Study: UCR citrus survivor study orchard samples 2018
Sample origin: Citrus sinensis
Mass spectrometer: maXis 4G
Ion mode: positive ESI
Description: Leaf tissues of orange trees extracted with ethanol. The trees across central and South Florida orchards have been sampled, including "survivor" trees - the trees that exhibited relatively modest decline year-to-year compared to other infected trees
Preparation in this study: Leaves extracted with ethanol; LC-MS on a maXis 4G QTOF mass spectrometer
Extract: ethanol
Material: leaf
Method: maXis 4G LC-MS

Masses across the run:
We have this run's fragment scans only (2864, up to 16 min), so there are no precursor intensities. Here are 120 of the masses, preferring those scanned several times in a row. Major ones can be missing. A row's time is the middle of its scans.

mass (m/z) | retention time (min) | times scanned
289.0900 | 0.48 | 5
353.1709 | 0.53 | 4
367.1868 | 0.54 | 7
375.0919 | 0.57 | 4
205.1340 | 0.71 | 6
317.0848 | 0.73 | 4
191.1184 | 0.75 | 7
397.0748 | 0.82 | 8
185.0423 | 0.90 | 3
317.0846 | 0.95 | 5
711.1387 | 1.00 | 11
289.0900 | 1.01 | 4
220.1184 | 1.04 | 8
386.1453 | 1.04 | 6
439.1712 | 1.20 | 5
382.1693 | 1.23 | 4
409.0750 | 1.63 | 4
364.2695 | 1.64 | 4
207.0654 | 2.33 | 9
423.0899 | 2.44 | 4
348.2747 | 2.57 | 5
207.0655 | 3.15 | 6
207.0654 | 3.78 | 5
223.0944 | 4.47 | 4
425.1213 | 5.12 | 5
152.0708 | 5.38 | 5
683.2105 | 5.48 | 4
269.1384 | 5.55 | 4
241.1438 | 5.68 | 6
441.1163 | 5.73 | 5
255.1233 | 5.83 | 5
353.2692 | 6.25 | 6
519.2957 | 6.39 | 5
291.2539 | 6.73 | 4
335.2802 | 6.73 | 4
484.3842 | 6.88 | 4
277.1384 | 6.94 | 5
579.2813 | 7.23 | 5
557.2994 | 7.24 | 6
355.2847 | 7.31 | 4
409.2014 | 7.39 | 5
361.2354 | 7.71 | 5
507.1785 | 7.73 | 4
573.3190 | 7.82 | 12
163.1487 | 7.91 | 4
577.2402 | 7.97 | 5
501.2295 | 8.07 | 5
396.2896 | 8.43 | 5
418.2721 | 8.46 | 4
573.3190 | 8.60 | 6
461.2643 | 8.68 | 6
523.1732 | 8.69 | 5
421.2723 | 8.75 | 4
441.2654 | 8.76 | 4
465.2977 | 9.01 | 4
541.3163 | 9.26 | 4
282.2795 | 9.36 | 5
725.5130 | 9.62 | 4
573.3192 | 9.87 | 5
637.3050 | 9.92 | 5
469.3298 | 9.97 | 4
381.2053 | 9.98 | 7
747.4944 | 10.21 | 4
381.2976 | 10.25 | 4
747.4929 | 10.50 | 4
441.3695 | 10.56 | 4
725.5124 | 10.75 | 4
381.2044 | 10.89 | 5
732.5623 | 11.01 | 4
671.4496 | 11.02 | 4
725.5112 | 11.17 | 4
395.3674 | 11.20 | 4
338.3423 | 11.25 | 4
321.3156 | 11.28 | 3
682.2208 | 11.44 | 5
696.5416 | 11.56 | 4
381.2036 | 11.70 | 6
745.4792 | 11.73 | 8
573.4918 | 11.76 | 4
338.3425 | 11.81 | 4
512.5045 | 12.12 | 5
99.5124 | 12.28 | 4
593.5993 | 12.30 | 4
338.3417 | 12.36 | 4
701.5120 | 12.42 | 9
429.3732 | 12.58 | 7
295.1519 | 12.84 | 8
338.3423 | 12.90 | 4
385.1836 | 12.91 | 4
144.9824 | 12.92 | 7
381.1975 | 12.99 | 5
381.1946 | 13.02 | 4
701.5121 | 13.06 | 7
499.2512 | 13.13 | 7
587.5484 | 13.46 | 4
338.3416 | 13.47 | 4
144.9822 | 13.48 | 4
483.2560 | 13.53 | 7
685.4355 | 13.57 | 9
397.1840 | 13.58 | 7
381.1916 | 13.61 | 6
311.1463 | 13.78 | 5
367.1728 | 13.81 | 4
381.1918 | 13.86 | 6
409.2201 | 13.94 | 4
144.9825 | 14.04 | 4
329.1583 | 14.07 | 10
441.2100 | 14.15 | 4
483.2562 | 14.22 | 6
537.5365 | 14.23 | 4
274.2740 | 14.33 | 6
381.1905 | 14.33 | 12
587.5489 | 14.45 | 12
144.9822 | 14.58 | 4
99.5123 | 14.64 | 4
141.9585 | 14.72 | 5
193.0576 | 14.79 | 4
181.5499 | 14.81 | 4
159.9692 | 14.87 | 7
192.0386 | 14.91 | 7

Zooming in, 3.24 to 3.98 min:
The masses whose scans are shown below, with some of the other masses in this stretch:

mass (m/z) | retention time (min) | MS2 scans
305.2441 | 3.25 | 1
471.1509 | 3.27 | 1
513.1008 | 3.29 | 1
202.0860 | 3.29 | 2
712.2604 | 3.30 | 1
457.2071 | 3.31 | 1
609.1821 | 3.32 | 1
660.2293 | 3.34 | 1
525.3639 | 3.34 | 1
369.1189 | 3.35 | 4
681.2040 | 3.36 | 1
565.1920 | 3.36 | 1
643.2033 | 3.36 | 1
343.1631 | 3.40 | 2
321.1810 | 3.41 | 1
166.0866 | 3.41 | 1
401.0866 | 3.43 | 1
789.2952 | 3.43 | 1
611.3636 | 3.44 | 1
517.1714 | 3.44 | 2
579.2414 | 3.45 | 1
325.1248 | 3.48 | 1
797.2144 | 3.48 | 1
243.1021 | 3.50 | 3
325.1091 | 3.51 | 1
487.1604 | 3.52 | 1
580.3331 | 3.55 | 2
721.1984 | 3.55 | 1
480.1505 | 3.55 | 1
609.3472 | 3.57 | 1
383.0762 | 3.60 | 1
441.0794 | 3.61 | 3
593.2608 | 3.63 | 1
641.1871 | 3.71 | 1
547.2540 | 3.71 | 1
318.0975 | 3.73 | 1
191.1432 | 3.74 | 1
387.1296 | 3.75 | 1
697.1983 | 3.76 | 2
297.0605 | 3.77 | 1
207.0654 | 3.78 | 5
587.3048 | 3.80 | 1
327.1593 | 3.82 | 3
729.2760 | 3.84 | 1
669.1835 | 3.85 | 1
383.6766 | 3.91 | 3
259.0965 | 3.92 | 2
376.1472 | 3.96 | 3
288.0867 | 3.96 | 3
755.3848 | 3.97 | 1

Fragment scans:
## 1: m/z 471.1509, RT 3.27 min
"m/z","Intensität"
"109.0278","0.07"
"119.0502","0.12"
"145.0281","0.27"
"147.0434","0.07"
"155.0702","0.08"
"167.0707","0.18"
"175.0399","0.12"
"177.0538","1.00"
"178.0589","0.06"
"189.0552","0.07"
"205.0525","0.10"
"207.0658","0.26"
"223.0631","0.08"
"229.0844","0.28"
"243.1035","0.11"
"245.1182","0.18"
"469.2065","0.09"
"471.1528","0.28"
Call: Likely formula C21H26O12 ([M+H]+, ion C21H27O12+). This scan alone may not settle the call.
Peak formulas, by exact mass: m/z 471.1528 C21H27O12+ precursor; m/z 245.1182 C15H17O3+; m/z 207.0658 C11H11O4+; m/z 189.0552 C11H9O3+; m/z 177.0538 C10H9O3+; m/z 175.0399 C10H7O3+; m/z 167.0707 C9H11O3+; m/z 155.0702 C8H11O3+; m/z 147.0434 C9H7O2+; m/z 145.0281 C9H5O2+; m/z 109.0278 C6H5O2+

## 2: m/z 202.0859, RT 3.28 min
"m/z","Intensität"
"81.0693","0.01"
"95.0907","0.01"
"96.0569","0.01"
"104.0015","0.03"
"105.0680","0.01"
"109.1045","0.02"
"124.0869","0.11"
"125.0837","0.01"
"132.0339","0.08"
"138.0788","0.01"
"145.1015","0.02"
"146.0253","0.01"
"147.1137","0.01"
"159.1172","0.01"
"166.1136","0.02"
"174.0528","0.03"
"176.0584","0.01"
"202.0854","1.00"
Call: Ion formula C7H13ClN5+; adduct and structure open. This scan alone may not settle the call.

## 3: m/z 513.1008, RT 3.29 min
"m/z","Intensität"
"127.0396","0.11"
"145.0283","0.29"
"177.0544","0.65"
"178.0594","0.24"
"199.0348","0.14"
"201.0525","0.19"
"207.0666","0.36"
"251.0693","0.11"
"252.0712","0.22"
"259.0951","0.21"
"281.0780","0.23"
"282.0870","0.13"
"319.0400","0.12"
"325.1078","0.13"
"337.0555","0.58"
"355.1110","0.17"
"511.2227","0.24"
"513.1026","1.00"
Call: Ion formula C23H22NaO12+; adduct and structure open.
Peak formulas, by exact mass: m/z 513.1026 C23H22NaO12+ precursor; m/z 337.0555 C15H13O9+; m/z 325.1078 C19H17O5+; m/z 282.0870 C15H15NaO4+•; m/z 281.0780 C15H14NaO4+; m/z 259.0951 C13H16NaO4+; m/z 251.0693 C16H11O3+; m/z 201.0525 C10H10NaO3+; m/z 177.0544 C10H9O3+; m/z 145.0283 C9H5O2+; m/z 127.0396 C6H7O3+

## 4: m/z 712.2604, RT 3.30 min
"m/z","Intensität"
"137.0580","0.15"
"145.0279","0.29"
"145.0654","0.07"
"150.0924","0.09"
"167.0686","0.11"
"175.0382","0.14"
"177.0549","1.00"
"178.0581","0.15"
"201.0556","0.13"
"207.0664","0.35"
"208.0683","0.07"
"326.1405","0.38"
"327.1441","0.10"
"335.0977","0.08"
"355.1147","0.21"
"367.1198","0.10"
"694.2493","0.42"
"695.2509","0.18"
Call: Likely formula C36H41NO14 ([M+H]+, ion C36H42NO14+). Likely class: Cinnamic acids and derivatives.
Peak formulas, by exact mass: m/z 694.2493 C36H40NO13+ (loss of H2O); m/z 335.0977 C13H19O10+; m/z 201.0556 C12H9O3+; m/z 177.0549 C10H9O3+; m/z 175.0382 C10H7O3+; m/z 150.0924 C9H12NO+; m/z 145.0654 C10H9O+; m/z 145.0279 C9H5O2+

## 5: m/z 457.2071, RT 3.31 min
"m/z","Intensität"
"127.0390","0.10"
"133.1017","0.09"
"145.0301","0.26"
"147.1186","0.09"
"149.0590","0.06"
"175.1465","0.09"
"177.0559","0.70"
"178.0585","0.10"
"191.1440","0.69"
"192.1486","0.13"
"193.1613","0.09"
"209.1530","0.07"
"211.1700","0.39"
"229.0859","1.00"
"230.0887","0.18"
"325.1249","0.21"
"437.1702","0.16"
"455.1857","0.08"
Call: Best ion formula, uncertain: C22H33O10+. This scan alone may not settle the call.
Peak formulas, by exact mass: m/z 229.0859 C14H13O3+; m/z 211.1700 C13H23O2+; m/z 209.1530 C13H21O2+; m/z 191.1440 C13H19O+; m/z 149.0590 C9H9O2+; m/z 133.1017 C10H13+; m/z 127.0390 C6H7O3+

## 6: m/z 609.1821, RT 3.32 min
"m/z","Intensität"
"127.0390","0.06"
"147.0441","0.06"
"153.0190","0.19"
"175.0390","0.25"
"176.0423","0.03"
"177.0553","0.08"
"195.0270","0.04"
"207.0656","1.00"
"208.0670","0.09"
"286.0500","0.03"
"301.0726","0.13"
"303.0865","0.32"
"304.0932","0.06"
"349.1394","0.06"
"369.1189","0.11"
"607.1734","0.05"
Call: Ion formula C28H33O15+; adduct and structure open.
Peak formulas, by exact mass: m/z 369.1189 C17H21O9+; m/z 303.0865 C16H15O6+; m/z 207.0656 C11H11O4+; m/z 177.0553 C10H9O3+; m/z 175.0390 C10H7O3+; m/z 153.0190 C7H5O4+; m/z 147.0441 C9H7O2+; m/z 127.0390 C6H7O3+

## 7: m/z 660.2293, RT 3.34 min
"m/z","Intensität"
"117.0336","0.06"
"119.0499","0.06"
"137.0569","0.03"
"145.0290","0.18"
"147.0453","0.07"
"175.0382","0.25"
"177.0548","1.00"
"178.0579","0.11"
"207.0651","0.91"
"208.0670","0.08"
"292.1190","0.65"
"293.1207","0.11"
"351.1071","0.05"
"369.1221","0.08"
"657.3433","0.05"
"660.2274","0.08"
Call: Likely formula C32H37NO14 ([M+H]+, ion C32H38NO14+).
Peak formulas, by exact mass: m/z 660.2274 C32H38NO14+ precursor; m/z 351.1071 C17H19O8+; m/z 292.1190 C15H18NO5+; m/z 207.0651 C11H11O4+; m/z 177.0548 C10H9O3+; m/z 175.0382 C10H7O3+; m/z 145.0290 C9H5O2+; m/z 119.0499 C8H7O+; m/z 117.0336 C8H5O+

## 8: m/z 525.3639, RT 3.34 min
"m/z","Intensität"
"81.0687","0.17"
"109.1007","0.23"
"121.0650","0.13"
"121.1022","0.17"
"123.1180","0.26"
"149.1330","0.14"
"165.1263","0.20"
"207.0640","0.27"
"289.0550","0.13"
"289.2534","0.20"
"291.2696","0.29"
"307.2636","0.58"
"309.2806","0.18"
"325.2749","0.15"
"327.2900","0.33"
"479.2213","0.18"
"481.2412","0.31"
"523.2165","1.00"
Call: Best ion formula, uncertain: C26H53O10+. This scan alone may not settle the call.

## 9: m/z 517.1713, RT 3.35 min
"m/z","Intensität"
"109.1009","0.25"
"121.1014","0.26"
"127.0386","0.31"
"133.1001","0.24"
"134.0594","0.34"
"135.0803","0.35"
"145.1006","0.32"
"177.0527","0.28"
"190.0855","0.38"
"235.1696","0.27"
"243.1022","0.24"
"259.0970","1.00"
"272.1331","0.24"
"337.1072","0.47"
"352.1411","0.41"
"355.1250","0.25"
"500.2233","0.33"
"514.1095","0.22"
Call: Ion formula C26H29O11+; adduct and structure open. This scan alone may not settle the call.

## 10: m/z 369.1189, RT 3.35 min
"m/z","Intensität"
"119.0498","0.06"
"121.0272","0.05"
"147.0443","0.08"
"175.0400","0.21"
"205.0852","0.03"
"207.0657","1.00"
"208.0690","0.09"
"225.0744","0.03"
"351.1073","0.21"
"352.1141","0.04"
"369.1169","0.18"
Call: Ion formula C17H21O9+; adduct and structure open. Likely class: Cinnamic acids and derivatives.
Peak formulas, by exact mass: m/z 369.1169 C17H21O9+ precursor; m/z 351.1073 C17H19O8+ (loss of H2O); m/z 207.0657 C11H11O4+; m/z 175.0400 C10H7O3+; m/z 147.0443 C9H7O2+; m/z 119.0498 C8H7O+

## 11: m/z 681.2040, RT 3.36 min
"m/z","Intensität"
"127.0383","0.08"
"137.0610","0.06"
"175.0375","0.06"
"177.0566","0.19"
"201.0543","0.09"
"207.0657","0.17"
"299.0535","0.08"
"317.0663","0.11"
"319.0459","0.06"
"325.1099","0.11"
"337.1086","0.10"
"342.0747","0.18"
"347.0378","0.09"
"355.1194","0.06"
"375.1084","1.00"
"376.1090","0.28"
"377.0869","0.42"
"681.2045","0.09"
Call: Likely formula C31H36O17 ([M+H]+, ion C31H37O17+). This scan alone may not settle the call.
Peak formulas, by exact mass: m/z 681.2045 C31H37O17+ precursor; m/z 377.0869 C18H17O9+; m/z 375.1084 C19H19O8+; m/z 355.1194 C20H19O6+; m/z 342.0747 C18H14O7+•; m/z 337.1086 C20H17O5+; m/z 319.0459 C15H11O8+; m/z 317.0663 C16H13O7+; m/z 207.0657 C11H11O4+; m/z 201.0543 C12H9O3+; m/z 127.0383 C6H7O3+

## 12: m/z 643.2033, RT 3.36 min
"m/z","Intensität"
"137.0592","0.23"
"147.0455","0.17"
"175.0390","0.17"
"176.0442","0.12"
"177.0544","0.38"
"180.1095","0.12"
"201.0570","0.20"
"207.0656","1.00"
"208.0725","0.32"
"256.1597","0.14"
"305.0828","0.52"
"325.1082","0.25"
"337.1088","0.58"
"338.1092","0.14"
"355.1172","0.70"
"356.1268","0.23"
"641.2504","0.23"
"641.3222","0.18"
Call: Best ion formula, uncertain: C32H35O14+.
Peak formulas, by exact mass: m/z 356.1268 C20H20O6+•; m/z 355.1172 C20H19O6+; m/z 337.1088 C20H17O5+; m/z 325.1082 C19H17O5+; m/z 208.0725 C11H12O4+•; m/z 207.0656 C11H11O4+; m/z 177.0544 C10H9O3+; m/z 175.0390 C10H7O3+; m/z 137.0592 C8H9O2+

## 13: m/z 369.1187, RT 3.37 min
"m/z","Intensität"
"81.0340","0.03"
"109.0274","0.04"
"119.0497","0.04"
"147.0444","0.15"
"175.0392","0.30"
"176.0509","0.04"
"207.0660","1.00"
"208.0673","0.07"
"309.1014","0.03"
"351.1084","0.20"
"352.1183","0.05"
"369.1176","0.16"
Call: Ion formula C17H21O9+; adduct and structure open. Likely class: Cinnamic acids and derivatives.
Peak formulas, by exact mass: m/z 369.1176 C17H21O9+ precursor; m/z 351.1084 C17H19O8+ (loss of H2O); m/z 207.0660 C11H11O4+; m/z 175.0392 C10H7O3+; m/z 147.0444 C9H7O2+; m/z 119.0497 C8H7O+

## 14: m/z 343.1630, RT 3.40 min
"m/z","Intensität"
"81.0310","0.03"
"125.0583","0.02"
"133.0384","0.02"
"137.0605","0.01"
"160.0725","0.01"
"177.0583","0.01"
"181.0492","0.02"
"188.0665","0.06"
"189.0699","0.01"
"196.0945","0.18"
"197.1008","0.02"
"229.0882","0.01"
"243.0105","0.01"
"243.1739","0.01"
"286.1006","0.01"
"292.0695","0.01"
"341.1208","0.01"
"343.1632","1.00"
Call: Best ion formula, uncertain: C17H24N2NaO4+.
Peak formulas, by exact mass: m/z 343.1632 C17H24N2NaO4+ precursor; m/z 196.0945 C8H15NNaO3+; m/z 181.0492 C9H9O4+; m/z 160.0725 C8H11NNaO+; m/z 137.0605 C8H9O2+; m/z 125.0583 C5H10NaO2+; m/z 81.0310 C3H6NaO+

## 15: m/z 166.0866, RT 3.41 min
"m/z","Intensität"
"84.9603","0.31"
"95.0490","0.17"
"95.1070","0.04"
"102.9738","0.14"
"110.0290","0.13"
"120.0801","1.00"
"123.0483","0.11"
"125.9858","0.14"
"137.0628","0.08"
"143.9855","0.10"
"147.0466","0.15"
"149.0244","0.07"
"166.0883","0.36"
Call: [M+H]+ of C9H11NO2, probably Phenylalanine, NC(Cc1ccccc1)C(=O)O. This scan alone may not settle the call.
Possible structures for C9H11NO2 [M+H]+ (probability): 0.75 Phenylalanine, NC(Cc1ccccc1)C(=O)O; 0.25 something else
Peak formulas, by exact mass: m/z 166.0883 C9H12NO2+ precursor; m/z 120.0801 C8H10N+ phenylalanine immonium; m/z 95.0490 C6H7O+ (loss of C3H5NO)

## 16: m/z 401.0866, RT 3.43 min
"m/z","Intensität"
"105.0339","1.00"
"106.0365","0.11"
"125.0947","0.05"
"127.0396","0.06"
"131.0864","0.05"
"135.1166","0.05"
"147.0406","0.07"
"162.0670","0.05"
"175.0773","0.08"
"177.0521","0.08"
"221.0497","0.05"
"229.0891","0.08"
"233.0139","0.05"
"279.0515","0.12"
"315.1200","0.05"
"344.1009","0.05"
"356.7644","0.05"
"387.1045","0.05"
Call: Best ion formula, uncertain: C20H17O9+.
Peak formulas, by exact mass: m/z 131.0864 C10H11+; m/z 127.0396 C6H7O3+; m/z 105.0339 C7H5O+

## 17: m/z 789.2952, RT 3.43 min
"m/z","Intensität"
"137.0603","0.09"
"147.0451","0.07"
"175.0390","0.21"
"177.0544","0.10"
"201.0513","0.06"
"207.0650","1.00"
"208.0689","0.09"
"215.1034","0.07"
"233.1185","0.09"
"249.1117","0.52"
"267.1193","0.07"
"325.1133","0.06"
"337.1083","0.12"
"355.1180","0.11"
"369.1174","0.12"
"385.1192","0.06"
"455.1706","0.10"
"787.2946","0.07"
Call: Likely formula C39H48O17 ([M+H]+, ion C39H49O17+). Likely class: Lignan glycosides.
Possible structures for C39H48O17 [M+H]+ (probability): 0.48 COc1cc(C=CC(=O)OCC2OC(OCC3C(CO)Cc4cc(OC)c(O)c(OC)c4C3c3cc(OC)c(O)c(OC)c3)C(O)C(O)C2O)cc(OC)c1O; 0.06 COc1cc(C=CC(=O)OCC2OC(OCC3C(Cc4cc(OC)c(O)c(OC)c4)COC3c3cc(OC)c(O)c(OC)c3)C(O)C(O)C2O)cc(OC)c1O; 0.06 COc1cc(C=CC(=O)OCC2OC(OCC3C(OC)Cc4cc(OC)c(O)c(OC)c4C3c3cc(OC)c(O)c(OC)c3)C(O)C(O)C2O)cc(OC)c1O; 0.40 something else
Peak formulas, by exact mass: m/z 455.1706 C25H27O8+; m/z 369.1174 C17H21O9+; m/z 355.1180 C20H19O6+; m/z 337.1083 C20H17O5+; m/z 325.1133 C12H21O10+; m/z 249.1117 C14H17O4+; m/z 233.1185 C14H17O3+; m/z 207.0650 C11H11O4+; m/z 177.0544 C10H9O3+; m/z 175.0390 C10H7O3+; m/z 147.0451 C9H7O2+; m/z 137.0603 C8H9O2+

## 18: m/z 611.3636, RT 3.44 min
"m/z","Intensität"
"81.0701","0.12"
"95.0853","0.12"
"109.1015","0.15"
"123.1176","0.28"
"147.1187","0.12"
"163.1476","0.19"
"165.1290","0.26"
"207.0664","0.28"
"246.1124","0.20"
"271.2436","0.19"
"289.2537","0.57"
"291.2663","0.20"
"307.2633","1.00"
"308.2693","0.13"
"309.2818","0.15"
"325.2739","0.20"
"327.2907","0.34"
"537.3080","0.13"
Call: Fragments with one fitting formula: 163.1476 C12H19+, 123.1176 C9H15+, 109.1015 C8H13+, 95.0853 C7H11+, 81.0701 C6H9+.

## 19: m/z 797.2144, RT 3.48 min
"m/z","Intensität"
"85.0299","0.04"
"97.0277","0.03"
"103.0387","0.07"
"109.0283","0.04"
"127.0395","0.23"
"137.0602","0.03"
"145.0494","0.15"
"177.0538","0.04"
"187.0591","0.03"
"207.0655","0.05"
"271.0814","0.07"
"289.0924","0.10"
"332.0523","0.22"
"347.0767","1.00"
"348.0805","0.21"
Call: Ion formula C35H41O21+; adduct and structure open.
Peak formulas, by exact mass: m/z 347.0767 C17H15O8+; m/z 332.0523 C16H12O8+•; m/z 289.0924 C12H17O8+; m/z 271.0814 C12H15O7+; m/z 207.0655 C11H11O4+; m/z 145.0494 C6H9O4+; m/z 127.0395 C6H7O3+; m/z 109.0283 C6H5O2+; m/z 103.0387 C4H7O3+

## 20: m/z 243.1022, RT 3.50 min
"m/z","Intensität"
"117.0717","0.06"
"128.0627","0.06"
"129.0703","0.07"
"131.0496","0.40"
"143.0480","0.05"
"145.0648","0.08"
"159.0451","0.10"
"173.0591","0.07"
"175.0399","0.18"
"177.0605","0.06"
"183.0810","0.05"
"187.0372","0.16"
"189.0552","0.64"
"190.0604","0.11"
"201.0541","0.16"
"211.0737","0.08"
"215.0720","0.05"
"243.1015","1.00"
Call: Ion formula C15H15O3+; adduct and structure open. Likely class: Coumarins and derivatives.
Peak formulas, by exact mass: m/z 243.1015 C15H15O3+ precursor; m/z 201.0541 C12H9O3+ (loss of C3H6); m/z 189.0552 C11H9O3+ (loss of C4H6); m/z 183.0810 C13H11O+ (loss of C2H4O2); m/z 175.0399 C10H7O3+ (loss of C5H8); m/z 173.0591 C11H9O2+ (loss of C4H6O); m/z 159.0451 C10H7O2+ (loss of C5H8O); m/z 145.0648 C10H9O+ (loss of C5H6O2); m/z 131.0496 C9H7O+; m/z 129.0703 C10H9+

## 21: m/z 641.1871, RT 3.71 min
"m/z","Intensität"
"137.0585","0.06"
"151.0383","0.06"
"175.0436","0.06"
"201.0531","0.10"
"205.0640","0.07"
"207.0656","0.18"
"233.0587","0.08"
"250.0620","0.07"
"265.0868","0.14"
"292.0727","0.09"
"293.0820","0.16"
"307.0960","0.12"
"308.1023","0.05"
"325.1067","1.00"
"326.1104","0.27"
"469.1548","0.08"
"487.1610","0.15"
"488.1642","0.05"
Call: Ion formula C32H33O14+; adduct and structure open.
Peak formulas, by exact mass: m/z 487.1610 C25H27O10+; m/z 325.1067 C19H17O5+; m/z 307.0960 C19H15O4+; m/z 293.0820 C18H13O4+; m/z 265.0868 C17H13O3+; m/z 207.0656 C11H11O4+; m/z 205.0640 C15H9O+; m/z 151.0383 C8H7O3+

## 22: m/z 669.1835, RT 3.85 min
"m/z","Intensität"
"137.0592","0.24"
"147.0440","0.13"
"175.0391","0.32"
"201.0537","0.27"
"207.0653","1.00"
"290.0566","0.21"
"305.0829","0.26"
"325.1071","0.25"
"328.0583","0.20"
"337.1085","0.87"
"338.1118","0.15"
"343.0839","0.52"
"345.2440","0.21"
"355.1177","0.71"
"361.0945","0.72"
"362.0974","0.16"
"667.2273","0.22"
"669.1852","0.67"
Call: Best ion formula, uncertain: C33H33O15+. This scan alone may not settle the call.
Peak formulas, by exact mass: m/z 669.1852 C33H33O15+ precursor; m/z 355.1177 C20H19O6+; m/z 337.1085 C20H17O5+; m/z 328.0583 C17H12O7+•; m/z 325.1071 C19H17O5+; m/z 290.0566 C18H10O4+•; m/z 207.0653 C11H11O4+; m/z 175.0391 C10H7O3+; m/z 147.0440 C9H7O2+; m/z 137.0592 C8H9O2+

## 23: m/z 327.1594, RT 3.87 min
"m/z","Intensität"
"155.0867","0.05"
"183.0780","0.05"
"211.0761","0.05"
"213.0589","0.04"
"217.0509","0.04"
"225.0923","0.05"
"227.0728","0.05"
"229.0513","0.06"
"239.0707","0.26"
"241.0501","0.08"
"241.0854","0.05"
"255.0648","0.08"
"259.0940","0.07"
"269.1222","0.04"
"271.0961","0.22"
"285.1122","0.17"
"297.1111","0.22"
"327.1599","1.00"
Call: Likely formula C20H22O4 ([M+H]+, ion C20H23O4+).
Possible structures for C20H22O4 [M+H]+ (probability): 0.29 Dentatin, C=CC(C)(C)c1c2c(c(OC)c3ccc(=O)oc13)C=CC(C)(C)O2; 0.17 C=CC(C)(C)c1c(OC)c2c(c3ccc(=O)oc13)OC(C)(C)C=C2; 0.54 something else
Peak formulas, by exact mass: m/z 327.1599 C20H23O4+ precursor; m/z 297.1111 C18H17O4+ (loss of C2H6); m/z 285.1122 C17H17O4+ (loss of C3H6); m/z 271.0961 C16H15O4+ (loss of C4H8); m/z 255.0648 C15H11O4+ (loss of C5H12); m/z 241.0854 C15H13O3+ (loss of C5H10O); m/z 241.0501 C14H9O4+ (loss of C6H14); m/z 239.0707 C15H11O3+ (loss of C5H12O); m/z 211.0761 C14H11O2+

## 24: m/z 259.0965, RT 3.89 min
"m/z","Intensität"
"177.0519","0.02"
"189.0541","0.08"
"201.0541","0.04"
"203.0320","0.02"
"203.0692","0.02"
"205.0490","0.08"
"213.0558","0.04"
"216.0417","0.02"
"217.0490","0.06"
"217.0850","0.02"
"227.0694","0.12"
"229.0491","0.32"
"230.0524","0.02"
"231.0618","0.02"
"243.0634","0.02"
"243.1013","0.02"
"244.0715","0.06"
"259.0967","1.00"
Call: Likely formula C15H14O4 ([M+H]+, ion C15H15O4+). Likely class: Coumarins and derivatives.
Possible structures for C15H14O4 [M+H]+ (probability): 0.24 Xanthoxyletin, COc1c2c(cc3oc(=O)ccc13)OC(C)(C)C=C2; 0.07 5-Methoxyseselin, COc1cc2c(c3oc(=O)ccc13)C=CC(C)(C)O2; 0.69 something else
Peak formulas, by exact mass: m/z 259.0967 C15H15O4+ precursor; m/z 229.0491 C13H9O4+ (loss of C2H6); m/z 227.0694 C14H11O3+ (loss of CH4O); m/z 217.0490 C12H9O4+ (loss of C3H6); m/z 205.0490 C11H9O4+ (loss of C4H6); m/z 201.0541 C12H9O3+ (loss of C3H6O); m/z 189.0541 C11H9O3+ (loss of C4H6O)

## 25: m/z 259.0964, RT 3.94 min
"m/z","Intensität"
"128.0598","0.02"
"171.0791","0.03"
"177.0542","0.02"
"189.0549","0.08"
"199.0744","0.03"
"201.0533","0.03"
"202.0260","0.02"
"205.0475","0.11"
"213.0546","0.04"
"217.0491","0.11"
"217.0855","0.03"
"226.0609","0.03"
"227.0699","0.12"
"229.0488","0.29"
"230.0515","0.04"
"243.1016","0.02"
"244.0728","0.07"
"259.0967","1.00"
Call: Likely formula C15H14O4 ([M+H]+, ion C15H15O4+). Likely class: Coumarins and derivatives.
Possible structures for C15H14O4 [M+H]+ (probability): 0.24 Xanthoxyletin, COc1c2c(cc3oc(=O)ccc13)OC(C)(C)C=C2; 0.07 5-Methoxyseselin, COc1cc2c(c3oc(=O)ccc13)C=CC(C)(C)O2; 0.69 something else
Peak formulas, by exact mass: m/z 259.0967 C15H15O4+ precursor; m/z 244.0728 C14H12O4+•; m/z 229.0488 C13H9O4+ (loss of C2H6); m/z 227.0699 C14H11O3+ (loss of CH4O); m/z 217.0855 C13H13O3+ (loss of C2H2O); m/z 217.0491 C12H9O4+ (loss of C3H6); m/z 213.0546 C13H9O3+ (loss of C2H6O); m/z 189.0549 C11H9O3+ (loss of C4H6O); m/z 177.0542 C10H9O3+ (loss of C5H6O)

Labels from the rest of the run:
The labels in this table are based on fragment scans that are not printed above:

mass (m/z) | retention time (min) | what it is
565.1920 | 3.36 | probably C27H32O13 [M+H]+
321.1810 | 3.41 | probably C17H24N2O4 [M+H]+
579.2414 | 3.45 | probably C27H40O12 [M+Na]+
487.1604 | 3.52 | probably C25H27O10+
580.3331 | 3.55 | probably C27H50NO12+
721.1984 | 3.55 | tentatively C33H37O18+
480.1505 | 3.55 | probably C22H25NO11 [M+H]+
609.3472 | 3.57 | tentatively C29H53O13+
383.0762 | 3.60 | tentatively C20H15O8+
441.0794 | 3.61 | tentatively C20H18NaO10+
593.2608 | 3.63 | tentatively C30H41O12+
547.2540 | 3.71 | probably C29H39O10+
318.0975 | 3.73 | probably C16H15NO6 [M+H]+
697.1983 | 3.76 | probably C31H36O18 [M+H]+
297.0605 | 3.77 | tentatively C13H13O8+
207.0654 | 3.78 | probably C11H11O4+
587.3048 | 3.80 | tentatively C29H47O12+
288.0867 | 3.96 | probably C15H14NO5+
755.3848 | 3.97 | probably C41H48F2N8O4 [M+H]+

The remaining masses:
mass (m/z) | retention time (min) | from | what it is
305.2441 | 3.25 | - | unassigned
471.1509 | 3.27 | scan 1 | probably C21H26O12 [M+H]+
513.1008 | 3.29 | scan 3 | C23H22NaO12+
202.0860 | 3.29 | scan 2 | probably C7H13ClN5+
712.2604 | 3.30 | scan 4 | probably C36H41NO14 [M+H]+
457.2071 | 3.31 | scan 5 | tentatively C22H33O10+
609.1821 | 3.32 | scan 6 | C28H33O15+
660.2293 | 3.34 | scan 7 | probably C32H37NO14 [M+H]+
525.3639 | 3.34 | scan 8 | tentatively C26H53O10+
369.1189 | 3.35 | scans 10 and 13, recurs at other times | C17H21O9+ (perhaps background, or a peak's tail)
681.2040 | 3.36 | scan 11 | probably C31H36O17 [M+H]+
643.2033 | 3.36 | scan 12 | tentatively C32H35O14+
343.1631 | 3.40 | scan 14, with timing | probably [M+Na]+ of the molecule that gives 321.1810 (C17H24N2O4)
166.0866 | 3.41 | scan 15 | likely Phenylalanine, C9H11NO2 [M+H]+
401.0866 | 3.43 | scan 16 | tentatively C20H17O9+
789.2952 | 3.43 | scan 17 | probably C39H48O17 [M+H]+
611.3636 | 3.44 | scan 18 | unassigned
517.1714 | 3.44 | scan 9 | probably C26H29O11+
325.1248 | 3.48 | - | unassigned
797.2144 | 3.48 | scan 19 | C35H41O21+
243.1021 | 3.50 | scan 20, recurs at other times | C15H15O3+ (perhaps background, or a peak's tail)
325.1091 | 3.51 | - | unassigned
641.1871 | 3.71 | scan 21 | C32H33O14+
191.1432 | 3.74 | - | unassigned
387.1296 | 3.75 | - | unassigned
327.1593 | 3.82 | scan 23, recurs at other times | probably C20H22O4 [M+H]+ (perhaps background, or a peak's tail)
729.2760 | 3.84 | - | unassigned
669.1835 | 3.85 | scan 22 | tentatively C33H33O15+
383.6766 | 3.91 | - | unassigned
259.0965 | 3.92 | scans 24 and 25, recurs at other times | probably C15H14O4 [M+H]+ (perhaps background, or a peak's tail)
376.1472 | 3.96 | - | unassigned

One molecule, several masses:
- At 3.41 min, 2 masses probably come from one molecule, C17H24N2O4: 321.1810 [M+H]+ and 343.1631 [M+Na]+.